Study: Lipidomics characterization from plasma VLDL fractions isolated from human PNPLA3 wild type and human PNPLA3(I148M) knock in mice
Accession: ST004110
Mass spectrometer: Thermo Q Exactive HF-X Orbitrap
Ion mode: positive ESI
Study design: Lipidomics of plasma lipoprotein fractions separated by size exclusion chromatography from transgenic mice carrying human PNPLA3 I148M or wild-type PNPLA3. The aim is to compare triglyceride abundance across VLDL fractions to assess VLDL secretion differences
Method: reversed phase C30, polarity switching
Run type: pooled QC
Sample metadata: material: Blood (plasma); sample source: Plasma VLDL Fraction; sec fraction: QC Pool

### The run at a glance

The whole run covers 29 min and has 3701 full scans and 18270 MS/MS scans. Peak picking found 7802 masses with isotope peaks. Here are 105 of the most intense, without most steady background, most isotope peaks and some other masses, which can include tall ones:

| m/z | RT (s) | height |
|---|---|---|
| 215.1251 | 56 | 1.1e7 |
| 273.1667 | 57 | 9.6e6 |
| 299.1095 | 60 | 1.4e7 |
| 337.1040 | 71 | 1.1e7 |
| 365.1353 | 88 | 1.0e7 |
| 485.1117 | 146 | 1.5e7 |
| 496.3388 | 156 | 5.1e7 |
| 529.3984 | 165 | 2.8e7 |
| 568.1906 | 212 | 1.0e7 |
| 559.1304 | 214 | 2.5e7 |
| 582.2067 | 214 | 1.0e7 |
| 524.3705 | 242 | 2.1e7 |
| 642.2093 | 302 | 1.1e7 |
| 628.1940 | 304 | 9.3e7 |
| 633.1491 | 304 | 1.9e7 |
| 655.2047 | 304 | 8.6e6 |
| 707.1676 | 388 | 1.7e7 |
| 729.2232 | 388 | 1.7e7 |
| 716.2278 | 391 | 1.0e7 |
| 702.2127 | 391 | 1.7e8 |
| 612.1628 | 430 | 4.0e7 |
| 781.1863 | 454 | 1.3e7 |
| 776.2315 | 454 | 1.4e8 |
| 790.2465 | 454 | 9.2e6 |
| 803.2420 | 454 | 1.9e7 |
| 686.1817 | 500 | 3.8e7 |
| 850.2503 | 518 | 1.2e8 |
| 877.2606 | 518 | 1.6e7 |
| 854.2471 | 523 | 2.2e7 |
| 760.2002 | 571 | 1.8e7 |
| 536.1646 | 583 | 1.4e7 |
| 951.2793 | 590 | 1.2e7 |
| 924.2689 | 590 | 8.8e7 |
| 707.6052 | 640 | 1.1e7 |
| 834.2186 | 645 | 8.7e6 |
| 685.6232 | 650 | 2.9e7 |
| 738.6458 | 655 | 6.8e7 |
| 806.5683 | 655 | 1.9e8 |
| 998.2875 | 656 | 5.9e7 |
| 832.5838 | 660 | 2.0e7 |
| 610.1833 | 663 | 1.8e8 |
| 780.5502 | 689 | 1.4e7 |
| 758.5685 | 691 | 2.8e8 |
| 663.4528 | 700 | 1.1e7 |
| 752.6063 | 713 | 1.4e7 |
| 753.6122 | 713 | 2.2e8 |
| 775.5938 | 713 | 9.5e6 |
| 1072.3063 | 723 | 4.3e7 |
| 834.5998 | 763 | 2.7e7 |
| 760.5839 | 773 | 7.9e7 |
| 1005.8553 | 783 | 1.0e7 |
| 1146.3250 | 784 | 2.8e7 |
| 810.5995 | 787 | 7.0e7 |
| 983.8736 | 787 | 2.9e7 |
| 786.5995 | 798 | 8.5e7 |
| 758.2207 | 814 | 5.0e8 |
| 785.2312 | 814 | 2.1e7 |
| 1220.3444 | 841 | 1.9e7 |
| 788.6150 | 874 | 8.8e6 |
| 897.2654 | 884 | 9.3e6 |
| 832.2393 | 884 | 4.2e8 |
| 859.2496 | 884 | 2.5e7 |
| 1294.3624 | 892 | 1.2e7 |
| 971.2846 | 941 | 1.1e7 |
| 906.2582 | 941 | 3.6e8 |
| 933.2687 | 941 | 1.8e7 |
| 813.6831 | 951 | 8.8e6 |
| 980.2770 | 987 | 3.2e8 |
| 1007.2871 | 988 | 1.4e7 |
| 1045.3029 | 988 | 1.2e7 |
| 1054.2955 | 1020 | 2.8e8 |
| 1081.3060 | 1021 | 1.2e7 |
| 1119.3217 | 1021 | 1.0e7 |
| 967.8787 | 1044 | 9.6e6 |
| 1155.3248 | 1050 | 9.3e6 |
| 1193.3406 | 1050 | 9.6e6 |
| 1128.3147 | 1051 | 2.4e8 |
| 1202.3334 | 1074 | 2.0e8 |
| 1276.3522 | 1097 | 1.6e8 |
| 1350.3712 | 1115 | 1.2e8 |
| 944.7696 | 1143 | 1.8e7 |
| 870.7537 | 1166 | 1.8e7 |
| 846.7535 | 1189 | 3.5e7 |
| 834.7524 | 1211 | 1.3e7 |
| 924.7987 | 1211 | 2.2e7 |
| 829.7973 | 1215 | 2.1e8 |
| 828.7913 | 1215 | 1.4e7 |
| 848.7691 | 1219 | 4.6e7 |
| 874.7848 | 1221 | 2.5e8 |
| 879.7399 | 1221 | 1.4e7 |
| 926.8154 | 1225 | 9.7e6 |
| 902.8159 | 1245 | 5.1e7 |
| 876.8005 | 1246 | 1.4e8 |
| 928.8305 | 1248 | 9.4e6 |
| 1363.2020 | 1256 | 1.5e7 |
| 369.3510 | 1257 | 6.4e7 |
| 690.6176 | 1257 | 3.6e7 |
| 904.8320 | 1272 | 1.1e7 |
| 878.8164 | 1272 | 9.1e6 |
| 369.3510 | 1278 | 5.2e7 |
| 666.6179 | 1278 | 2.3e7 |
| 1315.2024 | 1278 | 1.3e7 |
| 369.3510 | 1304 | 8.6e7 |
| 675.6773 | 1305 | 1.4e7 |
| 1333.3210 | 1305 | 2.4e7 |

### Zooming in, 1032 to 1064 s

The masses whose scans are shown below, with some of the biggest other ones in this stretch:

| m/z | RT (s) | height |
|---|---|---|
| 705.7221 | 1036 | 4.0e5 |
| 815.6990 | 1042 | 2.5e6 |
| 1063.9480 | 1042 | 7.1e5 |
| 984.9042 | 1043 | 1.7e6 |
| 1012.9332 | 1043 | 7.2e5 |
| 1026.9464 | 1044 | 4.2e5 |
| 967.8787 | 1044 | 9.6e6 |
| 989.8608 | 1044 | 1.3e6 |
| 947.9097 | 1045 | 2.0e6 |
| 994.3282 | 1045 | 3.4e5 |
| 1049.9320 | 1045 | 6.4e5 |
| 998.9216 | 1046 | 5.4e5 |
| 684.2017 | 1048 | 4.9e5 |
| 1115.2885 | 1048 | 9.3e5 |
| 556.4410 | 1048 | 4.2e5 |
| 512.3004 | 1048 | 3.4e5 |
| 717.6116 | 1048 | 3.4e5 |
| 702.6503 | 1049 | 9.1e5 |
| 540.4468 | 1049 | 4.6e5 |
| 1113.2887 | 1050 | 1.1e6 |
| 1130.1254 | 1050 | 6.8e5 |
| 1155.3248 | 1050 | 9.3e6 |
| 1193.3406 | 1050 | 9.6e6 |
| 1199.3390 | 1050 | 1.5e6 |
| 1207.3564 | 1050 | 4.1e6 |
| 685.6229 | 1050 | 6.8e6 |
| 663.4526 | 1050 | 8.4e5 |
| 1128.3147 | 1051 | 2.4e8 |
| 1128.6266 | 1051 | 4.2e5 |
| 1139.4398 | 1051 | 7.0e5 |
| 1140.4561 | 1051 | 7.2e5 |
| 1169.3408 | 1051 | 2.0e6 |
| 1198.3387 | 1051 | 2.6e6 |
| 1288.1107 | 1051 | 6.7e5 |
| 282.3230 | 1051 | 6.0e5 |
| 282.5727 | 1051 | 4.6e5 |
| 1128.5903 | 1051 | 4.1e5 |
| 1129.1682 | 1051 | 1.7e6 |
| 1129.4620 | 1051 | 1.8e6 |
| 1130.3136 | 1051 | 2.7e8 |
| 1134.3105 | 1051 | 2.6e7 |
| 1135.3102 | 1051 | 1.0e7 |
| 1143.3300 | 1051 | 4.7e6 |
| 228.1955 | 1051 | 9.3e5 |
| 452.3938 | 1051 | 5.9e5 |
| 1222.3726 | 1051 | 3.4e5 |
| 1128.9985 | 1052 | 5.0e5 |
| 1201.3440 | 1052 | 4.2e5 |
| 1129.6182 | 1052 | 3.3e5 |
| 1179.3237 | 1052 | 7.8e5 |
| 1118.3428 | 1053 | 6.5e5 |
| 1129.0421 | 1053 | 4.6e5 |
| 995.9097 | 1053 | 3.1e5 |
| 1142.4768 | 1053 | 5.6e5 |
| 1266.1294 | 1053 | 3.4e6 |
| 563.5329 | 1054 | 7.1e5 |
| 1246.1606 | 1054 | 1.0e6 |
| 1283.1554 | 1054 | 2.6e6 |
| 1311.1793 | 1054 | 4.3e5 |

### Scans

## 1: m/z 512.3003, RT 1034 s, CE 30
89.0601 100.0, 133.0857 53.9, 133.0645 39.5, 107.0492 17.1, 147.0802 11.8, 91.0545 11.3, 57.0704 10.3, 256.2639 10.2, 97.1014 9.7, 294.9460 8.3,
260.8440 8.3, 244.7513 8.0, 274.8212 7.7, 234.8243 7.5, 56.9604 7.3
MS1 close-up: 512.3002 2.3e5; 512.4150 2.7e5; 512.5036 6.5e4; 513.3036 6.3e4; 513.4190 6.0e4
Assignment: Formula candidates: C30H42NO6+ 0.90. If C30H42NO6+: assigned ions: 256.2639 C16H34NO+, 147.0802 C10H11O+, 133.0645 C9H9O+, 107.0492 C7H7O+, 97.1014 C7H13+, 91.0545 C7H7+, 57.0704 C4H9+. The spectrum may be mixed.

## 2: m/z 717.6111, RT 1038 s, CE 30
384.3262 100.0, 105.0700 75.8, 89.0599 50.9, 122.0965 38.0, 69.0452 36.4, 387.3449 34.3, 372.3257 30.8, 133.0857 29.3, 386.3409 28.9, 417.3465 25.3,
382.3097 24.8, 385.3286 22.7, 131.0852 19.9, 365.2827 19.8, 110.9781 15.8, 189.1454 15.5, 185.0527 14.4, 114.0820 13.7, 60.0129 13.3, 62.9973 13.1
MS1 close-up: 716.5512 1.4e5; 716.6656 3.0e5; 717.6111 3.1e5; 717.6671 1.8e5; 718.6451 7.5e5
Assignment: By mass alone: 133.0857 C6H13O3+, 131.0852 C10H11+, 122.0965 C8H12N+, 105.0700 C8H9+, 89.0599 C4H9O2+, 69.0452 C3H5N2+.

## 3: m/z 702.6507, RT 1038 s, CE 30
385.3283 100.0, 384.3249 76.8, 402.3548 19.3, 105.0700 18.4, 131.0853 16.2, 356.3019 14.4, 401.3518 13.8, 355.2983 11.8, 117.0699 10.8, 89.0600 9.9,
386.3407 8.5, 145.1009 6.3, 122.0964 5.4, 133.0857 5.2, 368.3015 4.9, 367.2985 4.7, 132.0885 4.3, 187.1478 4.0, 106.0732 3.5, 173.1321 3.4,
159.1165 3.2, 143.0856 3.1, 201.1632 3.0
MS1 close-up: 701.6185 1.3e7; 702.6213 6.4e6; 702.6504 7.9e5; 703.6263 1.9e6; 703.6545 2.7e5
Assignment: By mass alone: 145.1009 C11H13+, 133.0857 C6H13O3+, 131.0853 C10H11+, 122.0964 C8H12N+, 117.0699 C9H9+, 105.0700 C8H9+, 89.0600 C4H9O2+. The spectrum may be mixed.

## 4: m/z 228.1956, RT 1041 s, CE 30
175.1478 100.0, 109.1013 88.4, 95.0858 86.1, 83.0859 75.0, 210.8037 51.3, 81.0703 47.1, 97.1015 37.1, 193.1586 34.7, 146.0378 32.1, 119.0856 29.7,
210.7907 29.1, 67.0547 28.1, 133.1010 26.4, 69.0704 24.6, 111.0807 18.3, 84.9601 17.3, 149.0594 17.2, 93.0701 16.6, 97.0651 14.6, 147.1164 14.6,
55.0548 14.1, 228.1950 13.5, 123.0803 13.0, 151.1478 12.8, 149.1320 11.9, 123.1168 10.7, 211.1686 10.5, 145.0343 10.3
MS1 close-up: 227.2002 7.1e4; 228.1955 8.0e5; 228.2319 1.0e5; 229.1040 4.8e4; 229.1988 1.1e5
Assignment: Composition C13H26NO2+; not identified further. Estimated probability 1.00.
Peak formulas, by exact mass: 55.0548 C4H7+; 67.0547 C5H7+; 69.0704 C5H9+; 81.0703 C6H9+; 83.0859 C6H11+; 93.0701 C7H9+; 95.0858 C7H11+; 97.0651 C6H9O+; 97.1015 C7H13+; 109.1013 C8H13+; 111.0807 C7H11O+; 119.0856 C9H11+; 123.0803 C8H11O+; 123.1168 C9H15+; 133.1010 C10H13+; 147.1164 C11H15+; 149.1320 C11H17+; 151.1478 C11H19+ loss of C2H7NO2; 175.1478 C13H19+ loss of 2 H2O + NH3; 193.1586 C13H21O+ loss of H2O + NH3; 211.1686 C13H23O2+ loss of NH3; 228.1950 C13H26NO2+ (precursor)

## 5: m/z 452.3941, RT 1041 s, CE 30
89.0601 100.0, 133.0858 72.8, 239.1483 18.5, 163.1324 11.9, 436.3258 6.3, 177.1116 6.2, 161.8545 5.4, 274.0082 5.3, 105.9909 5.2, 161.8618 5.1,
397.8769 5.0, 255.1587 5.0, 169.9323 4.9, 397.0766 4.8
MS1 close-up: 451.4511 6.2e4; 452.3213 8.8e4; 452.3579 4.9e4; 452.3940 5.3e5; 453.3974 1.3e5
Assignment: Tentatively CCCCCCCCCCCCCCOCCOCCOCCOCCOCCO or a related isomer (C24H50O6, [M+NH4]+). Estimated probability 0.52. Likely class: Organooxygen compounds.
Possible structures for C24H50O6 [M+NH4]+ (probability): CCCCCCCCCCCCCCOCCOCCOCCOCCOCCO (42%); not listed (58%)
Peak formulas, by exact mass: 163.1324 C8H19O3+; 239.1483 C10H23O6+

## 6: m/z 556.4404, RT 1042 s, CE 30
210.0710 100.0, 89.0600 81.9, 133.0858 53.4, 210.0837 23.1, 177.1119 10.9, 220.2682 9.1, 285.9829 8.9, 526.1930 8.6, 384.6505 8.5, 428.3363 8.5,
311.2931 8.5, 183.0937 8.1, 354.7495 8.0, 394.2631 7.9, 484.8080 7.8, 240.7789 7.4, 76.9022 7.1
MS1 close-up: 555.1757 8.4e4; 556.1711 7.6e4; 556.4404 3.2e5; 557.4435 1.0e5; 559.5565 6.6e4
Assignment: Best ion formula, uncertain: C28H62NO9+. Estimated probability 0.67.
Possible structures for C28H58O9 [M+NH4]+ (probability): Octaethylene glycol monododecyl ether, CCCCCCCCCCCCOCCOCCOCCOCCOCCOCCOCCOCCO (45%); not listed (55%)
Peak formulas, by exact mass: 89.0600 C4H9O2+; 133.0858 C6H13O3+; 177.1119 C8H17O4+

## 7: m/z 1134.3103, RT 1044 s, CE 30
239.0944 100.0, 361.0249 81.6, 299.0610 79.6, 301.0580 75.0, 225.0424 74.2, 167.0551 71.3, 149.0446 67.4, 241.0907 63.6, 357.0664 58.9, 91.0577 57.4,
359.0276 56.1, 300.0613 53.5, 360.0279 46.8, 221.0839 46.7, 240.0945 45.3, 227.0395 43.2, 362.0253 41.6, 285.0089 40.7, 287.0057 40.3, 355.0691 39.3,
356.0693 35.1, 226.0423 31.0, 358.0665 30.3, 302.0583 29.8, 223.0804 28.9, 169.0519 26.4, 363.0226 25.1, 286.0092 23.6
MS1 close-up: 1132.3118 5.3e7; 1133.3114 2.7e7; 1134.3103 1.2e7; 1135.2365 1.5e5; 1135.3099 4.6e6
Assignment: By mass alone: 149.0446 C5H9O5+.

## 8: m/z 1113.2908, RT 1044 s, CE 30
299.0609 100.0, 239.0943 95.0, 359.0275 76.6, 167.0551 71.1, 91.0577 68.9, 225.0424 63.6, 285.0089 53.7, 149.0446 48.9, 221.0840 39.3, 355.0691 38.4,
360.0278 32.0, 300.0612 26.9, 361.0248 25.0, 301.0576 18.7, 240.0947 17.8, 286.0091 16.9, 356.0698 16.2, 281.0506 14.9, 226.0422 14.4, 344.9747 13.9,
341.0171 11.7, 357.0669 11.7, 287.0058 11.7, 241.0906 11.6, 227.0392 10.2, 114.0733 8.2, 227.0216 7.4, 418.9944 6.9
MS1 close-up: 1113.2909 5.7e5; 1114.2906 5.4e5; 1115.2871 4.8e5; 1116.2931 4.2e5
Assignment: By mass alone: 149.0446 C5H9O5+.

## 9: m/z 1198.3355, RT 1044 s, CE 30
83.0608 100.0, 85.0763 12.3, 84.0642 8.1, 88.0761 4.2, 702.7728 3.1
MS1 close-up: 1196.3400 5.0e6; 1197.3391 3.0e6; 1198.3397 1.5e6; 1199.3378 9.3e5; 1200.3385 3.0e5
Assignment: By mass alone: 85.0763 C4H9N2+, 83.0608 C4H7N2+.

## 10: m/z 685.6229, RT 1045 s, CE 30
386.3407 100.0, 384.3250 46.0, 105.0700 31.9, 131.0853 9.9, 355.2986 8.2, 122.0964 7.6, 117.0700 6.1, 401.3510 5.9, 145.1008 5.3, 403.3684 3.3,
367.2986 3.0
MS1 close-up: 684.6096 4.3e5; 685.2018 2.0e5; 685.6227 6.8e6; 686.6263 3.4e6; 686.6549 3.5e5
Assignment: Best ion formula, uncertain: C44H81N2O3+.

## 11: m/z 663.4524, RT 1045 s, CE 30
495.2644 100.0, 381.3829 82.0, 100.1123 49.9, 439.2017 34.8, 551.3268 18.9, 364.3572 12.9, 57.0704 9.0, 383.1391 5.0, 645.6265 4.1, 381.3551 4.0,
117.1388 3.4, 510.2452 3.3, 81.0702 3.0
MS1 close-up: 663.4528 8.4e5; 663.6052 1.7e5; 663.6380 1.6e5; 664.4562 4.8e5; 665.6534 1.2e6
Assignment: C42H64O4P+; most likely C42H63O4P as [M+H]+. No structure assigned.

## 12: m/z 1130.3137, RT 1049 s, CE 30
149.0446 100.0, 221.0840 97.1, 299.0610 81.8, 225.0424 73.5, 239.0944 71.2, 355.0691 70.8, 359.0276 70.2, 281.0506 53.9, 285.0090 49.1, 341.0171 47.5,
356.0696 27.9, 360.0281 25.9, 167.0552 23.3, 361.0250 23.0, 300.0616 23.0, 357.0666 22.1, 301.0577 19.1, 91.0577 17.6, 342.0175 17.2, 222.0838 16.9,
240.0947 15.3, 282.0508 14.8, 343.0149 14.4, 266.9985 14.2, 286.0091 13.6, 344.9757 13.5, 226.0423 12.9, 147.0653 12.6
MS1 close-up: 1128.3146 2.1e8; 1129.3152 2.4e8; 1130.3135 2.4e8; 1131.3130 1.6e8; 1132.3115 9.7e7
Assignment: By mass alone: 149.0446 C5H9O5+, 147.0653 C6H11O4+.

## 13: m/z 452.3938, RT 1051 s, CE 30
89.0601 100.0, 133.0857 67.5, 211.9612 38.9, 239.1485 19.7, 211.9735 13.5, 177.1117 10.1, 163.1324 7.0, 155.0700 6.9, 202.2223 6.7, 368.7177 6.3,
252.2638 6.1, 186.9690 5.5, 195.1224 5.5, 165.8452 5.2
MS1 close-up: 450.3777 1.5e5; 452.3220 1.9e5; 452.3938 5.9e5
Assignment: C24H54NO6+; most likely C24H50O6 as [M+NH4]+. No structure assigned. Estimated probability 0.93. Likely class: Organooxygen compounds.
Peak formulas, by exact mass: 155.0700 C8H11O3+; 163.1324 C8H19O3+; 195.1224 C8H19O5+; 239.1485 C10H23O6+

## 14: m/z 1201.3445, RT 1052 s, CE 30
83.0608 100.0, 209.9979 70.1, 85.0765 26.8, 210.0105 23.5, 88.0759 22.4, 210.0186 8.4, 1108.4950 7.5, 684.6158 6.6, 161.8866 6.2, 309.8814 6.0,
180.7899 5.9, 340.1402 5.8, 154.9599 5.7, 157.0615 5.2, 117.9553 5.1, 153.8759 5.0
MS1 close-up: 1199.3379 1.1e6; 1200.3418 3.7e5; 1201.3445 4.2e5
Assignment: By mass alone: 88.0759 C4H10NO+, 85.0765 C4H9N2+, 83.0608 C4H7N2+.

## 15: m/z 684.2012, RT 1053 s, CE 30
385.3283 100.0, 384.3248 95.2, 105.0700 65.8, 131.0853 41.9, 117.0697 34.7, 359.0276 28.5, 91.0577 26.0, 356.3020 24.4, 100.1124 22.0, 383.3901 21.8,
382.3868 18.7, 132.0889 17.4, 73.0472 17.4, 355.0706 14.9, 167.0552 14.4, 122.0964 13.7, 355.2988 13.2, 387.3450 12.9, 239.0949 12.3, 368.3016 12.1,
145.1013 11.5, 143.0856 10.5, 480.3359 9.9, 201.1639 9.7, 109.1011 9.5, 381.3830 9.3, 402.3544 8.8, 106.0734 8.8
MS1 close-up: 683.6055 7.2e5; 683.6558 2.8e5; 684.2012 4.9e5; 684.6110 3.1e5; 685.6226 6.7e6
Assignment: By mass alone: 145.1013 C11H13+, 143.0856 C11H11+, 131.0853 C10H11+, 122.0964 C8H12N+, 117.0697 C9H9+, 109.1011 C8H13+, 105.0700 C8H9+, 100.1124 C6H14N+.

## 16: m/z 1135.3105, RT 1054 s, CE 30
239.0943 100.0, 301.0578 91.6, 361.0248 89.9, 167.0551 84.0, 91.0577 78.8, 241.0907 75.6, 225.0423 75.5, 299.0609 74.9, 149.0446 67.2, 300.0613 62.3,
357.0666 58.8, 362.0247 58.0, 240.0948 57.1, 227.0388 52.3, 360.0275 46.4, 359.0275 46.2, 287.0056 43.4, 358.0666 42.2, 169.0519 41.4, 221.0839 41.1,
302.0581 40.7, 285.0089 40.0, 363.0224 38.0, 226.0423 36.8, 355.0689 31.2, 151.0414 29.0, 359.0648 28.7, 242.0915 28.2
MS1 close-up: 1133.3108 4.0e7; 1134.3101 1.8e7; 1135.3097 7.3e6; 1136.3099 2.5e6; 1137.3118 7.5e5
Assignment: By mass alone: 149.0446 C5H9O5+.

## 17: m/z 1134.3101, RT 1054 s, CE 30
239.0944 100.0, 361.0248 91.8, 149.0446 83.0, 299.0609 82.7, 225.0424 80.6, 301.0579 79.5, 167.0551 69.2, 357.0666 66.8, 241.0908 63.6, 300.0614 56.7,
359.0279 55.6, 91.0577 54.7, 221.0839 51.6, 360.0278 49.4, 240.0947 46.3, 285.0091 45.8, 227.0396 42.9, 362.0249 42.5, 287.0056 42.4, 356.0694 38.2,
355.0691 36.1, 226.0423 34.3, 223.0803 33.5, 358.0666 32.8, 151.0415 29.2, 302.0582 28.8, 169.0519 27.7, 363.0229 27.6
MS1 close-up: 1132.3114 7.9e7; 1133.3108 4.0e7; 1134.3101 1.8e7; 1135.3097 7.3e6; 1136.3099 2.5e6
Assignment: By mass alone: 149.0446 C5H9O5+.

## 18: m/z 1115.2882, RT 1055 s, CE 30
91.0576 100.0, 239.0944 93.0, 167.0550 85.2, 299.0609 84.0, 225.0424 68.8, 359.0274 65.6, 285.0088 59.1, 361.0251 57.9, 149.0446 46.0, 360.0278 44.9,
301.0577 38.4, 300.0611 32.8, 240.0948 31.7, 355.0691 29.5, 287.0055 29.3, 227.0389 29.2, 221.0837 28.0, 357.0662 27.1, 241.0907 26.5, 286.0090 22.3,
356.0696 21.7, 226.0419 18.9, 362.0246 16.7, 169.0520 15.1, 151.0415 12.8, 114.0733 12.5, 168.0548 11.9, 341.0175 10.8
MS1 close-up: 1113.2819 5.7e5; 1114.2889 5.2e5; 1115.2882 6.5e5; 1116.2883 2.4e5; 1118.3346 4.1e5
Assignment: Likely siloxane background ion. Estimated probability 0.95.

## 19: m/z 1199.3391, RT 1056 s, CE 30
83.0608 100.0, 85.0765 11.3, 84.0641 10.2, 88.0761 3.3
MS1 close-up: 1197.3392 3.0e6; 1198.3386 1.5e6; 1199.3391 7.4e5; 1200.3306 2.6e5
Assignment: By mass alone: 85.0765 C4H9N2+, 83.0608 C4H7N2+.

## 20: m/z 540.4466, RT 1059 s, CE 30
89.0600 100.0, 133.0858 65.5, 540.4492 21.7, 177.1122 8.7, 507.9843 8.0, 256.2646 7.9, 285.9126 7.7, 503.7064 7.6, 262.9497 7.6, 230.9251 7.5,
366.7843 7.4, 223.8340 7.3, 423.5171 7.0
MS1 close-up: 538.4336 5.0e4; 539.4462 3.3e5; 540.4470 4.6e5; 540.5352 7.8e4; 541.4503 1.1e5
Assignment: Tentatively CCCCCCCCCCCCCCOCCOCCOCCOCCOCCOCCOCCO or a related isomer (C28H58O8, [M+NH4]+). Estimated probability 0.51. Likely class: Organooxygen compounds.
Possible structures for C28H58O8 [M+NH4]+ (probability): CCCCCCCCCCCCCCOCCOCCOCCOCCOCCOCCOCCO (34%); not listed (66%)
Peak formulas, by exact mass: 256.2646 C16H34NO+; 540.4492 C28H62NO8+ (precursor)

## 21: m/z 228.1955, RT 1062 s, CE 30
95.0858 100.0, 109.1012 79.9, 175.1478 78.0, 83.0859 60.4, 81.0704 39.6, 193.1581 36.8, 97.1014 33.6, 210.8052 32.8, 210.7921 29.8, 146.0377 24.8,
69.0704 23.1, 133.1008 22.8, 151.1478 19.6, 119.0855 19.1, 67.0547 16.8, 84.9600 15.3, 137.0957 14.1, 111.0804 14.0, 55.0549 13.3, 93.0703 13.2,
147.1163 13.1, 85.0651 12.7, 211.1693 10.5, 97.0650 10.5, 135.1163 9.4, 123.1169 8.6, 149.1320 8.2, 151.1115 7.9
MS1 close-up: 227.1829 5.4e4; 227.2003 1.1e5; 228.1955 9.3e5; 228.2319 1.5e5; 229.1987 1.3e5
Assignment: Composition C13H26NO2+; not identified further. Estimated probability 1.00. Likely class: Fatty Acyls.
Peak formulas, by exact mass: 55.0549 C4H7+; 67.0547 C5H7+; 69.0704 C5H9+; 81.0704 C6H9+; 83.0859 C6H11+; 85.0651 C5H9O+; 93.0703 C7H9+; 95.0858 C7H11+; 97.0650 C6H9O+; 97.1014 C7H13+; 109.1012 C8H13+; 111.0804 C7H11O+; 119.0855 C9H11+; 123.1169 C9H15+; 133.1008 C10H13+; 135.1163 C10H15+; 147.1163 C11H15+; 149.1320 C11H17+; 151.1115 C10H15O+; 151.1478 C11H19+ loss of C2H7NO2; 175.1478 C13H19+ loss of 2 H2O + NH3; 193.1581 C13H21O+ loss of H2O + NH3; 211.1693 C13H23O2+ loss of NH3

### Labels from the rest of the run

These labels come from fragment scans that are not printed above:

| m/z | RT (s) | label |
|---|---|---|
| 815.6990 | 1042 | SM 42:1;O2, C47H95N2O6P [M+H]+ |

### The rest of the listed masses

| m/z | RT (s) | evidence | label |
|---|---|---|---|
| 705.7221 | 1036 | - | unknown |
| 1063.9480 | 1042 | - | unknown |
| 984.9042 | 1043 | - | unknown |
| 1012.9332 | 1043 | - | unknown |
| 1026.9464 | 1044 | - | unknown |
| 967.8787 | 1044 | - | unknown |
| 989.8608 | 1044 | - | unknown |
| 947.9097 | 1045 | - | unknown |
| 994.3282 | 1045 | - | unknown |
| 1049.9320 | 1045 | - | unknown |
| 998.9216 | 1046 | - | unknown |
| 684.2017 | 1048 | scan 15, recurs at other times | unknown (perhaps background, or a peak's tail) |
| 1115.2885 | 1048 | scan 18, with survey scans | probably an isotope peak of 1113.2887 |
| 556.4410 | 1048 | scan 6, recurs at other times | tentatively C28H62NO9+ (perhaps background, or a peak's tail) |
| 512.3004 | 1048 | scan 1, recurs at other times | unknown (perhaps background, or a peak's tail) |
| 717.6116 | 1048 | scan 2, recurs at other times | unknown (perhaps background, or a peak's tail) |
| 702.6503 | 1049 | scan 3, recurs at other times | unknown (perhaps background, or a peak's tail) |
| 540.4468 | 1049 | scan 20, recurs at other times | tentatively CCCCCCCCCCCCCCOCCOCCOCCOCCOCCOCCOCCO or an isomer, C28H58O8 [M+NH4]+, usually a lab contaminant (perhaps background, or a peak's tail) |
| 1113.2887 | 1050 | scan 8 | unknown |
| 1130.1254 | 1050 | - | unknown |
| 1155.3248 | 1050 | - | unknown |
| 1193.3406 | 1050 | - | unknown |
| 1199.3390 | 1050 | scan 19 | unknown |
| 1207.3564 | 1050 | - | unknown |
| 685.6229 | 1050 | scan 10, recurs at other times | tentatively C44H81N2O3+ (perhaps background, or a peak's tail) |
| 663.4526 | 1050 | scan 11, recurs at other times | probably C42H63O4P [M+H]+ (perhaps background, or a peak's tail) |
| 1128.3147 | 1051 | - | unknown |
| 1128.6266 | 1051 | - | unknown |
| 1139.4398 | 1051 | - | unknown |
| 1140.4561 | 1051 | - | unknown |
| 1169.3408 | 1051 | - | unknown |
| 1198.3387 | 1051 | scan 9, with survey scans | probably an isotope peak of 1195.3403 |
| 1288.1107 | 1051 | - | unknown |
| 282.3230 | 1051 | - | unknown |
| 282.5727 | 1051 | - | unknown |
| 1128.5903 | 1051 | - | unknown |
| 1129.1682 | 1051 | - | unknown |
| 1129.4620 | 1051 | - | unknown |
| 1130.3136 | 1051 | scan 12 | unknown |
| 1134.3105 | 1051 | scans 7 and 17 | unknown |
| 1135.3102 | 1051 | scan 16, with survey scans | probably an isotope peak of 1134.3105 |
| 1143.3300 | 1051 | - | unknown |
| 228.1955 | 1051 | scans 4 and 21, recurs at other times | C13H26NO2+ (perhaps background, or a peak's tail) |
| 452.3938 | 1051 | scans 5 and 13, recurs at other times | tentatively CCCCCCCCCCCCCCOCCOCCOCCOCCOCCO or an isomer, C24H50O6 [M+NH4]+, usually a lab contaminant (perhaps background, or a peak's tail) |
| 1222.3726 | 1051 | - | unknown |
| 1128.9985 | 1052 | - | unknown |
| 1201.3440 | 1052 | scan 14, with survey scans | probably an isotope peak of 1199.3390 |
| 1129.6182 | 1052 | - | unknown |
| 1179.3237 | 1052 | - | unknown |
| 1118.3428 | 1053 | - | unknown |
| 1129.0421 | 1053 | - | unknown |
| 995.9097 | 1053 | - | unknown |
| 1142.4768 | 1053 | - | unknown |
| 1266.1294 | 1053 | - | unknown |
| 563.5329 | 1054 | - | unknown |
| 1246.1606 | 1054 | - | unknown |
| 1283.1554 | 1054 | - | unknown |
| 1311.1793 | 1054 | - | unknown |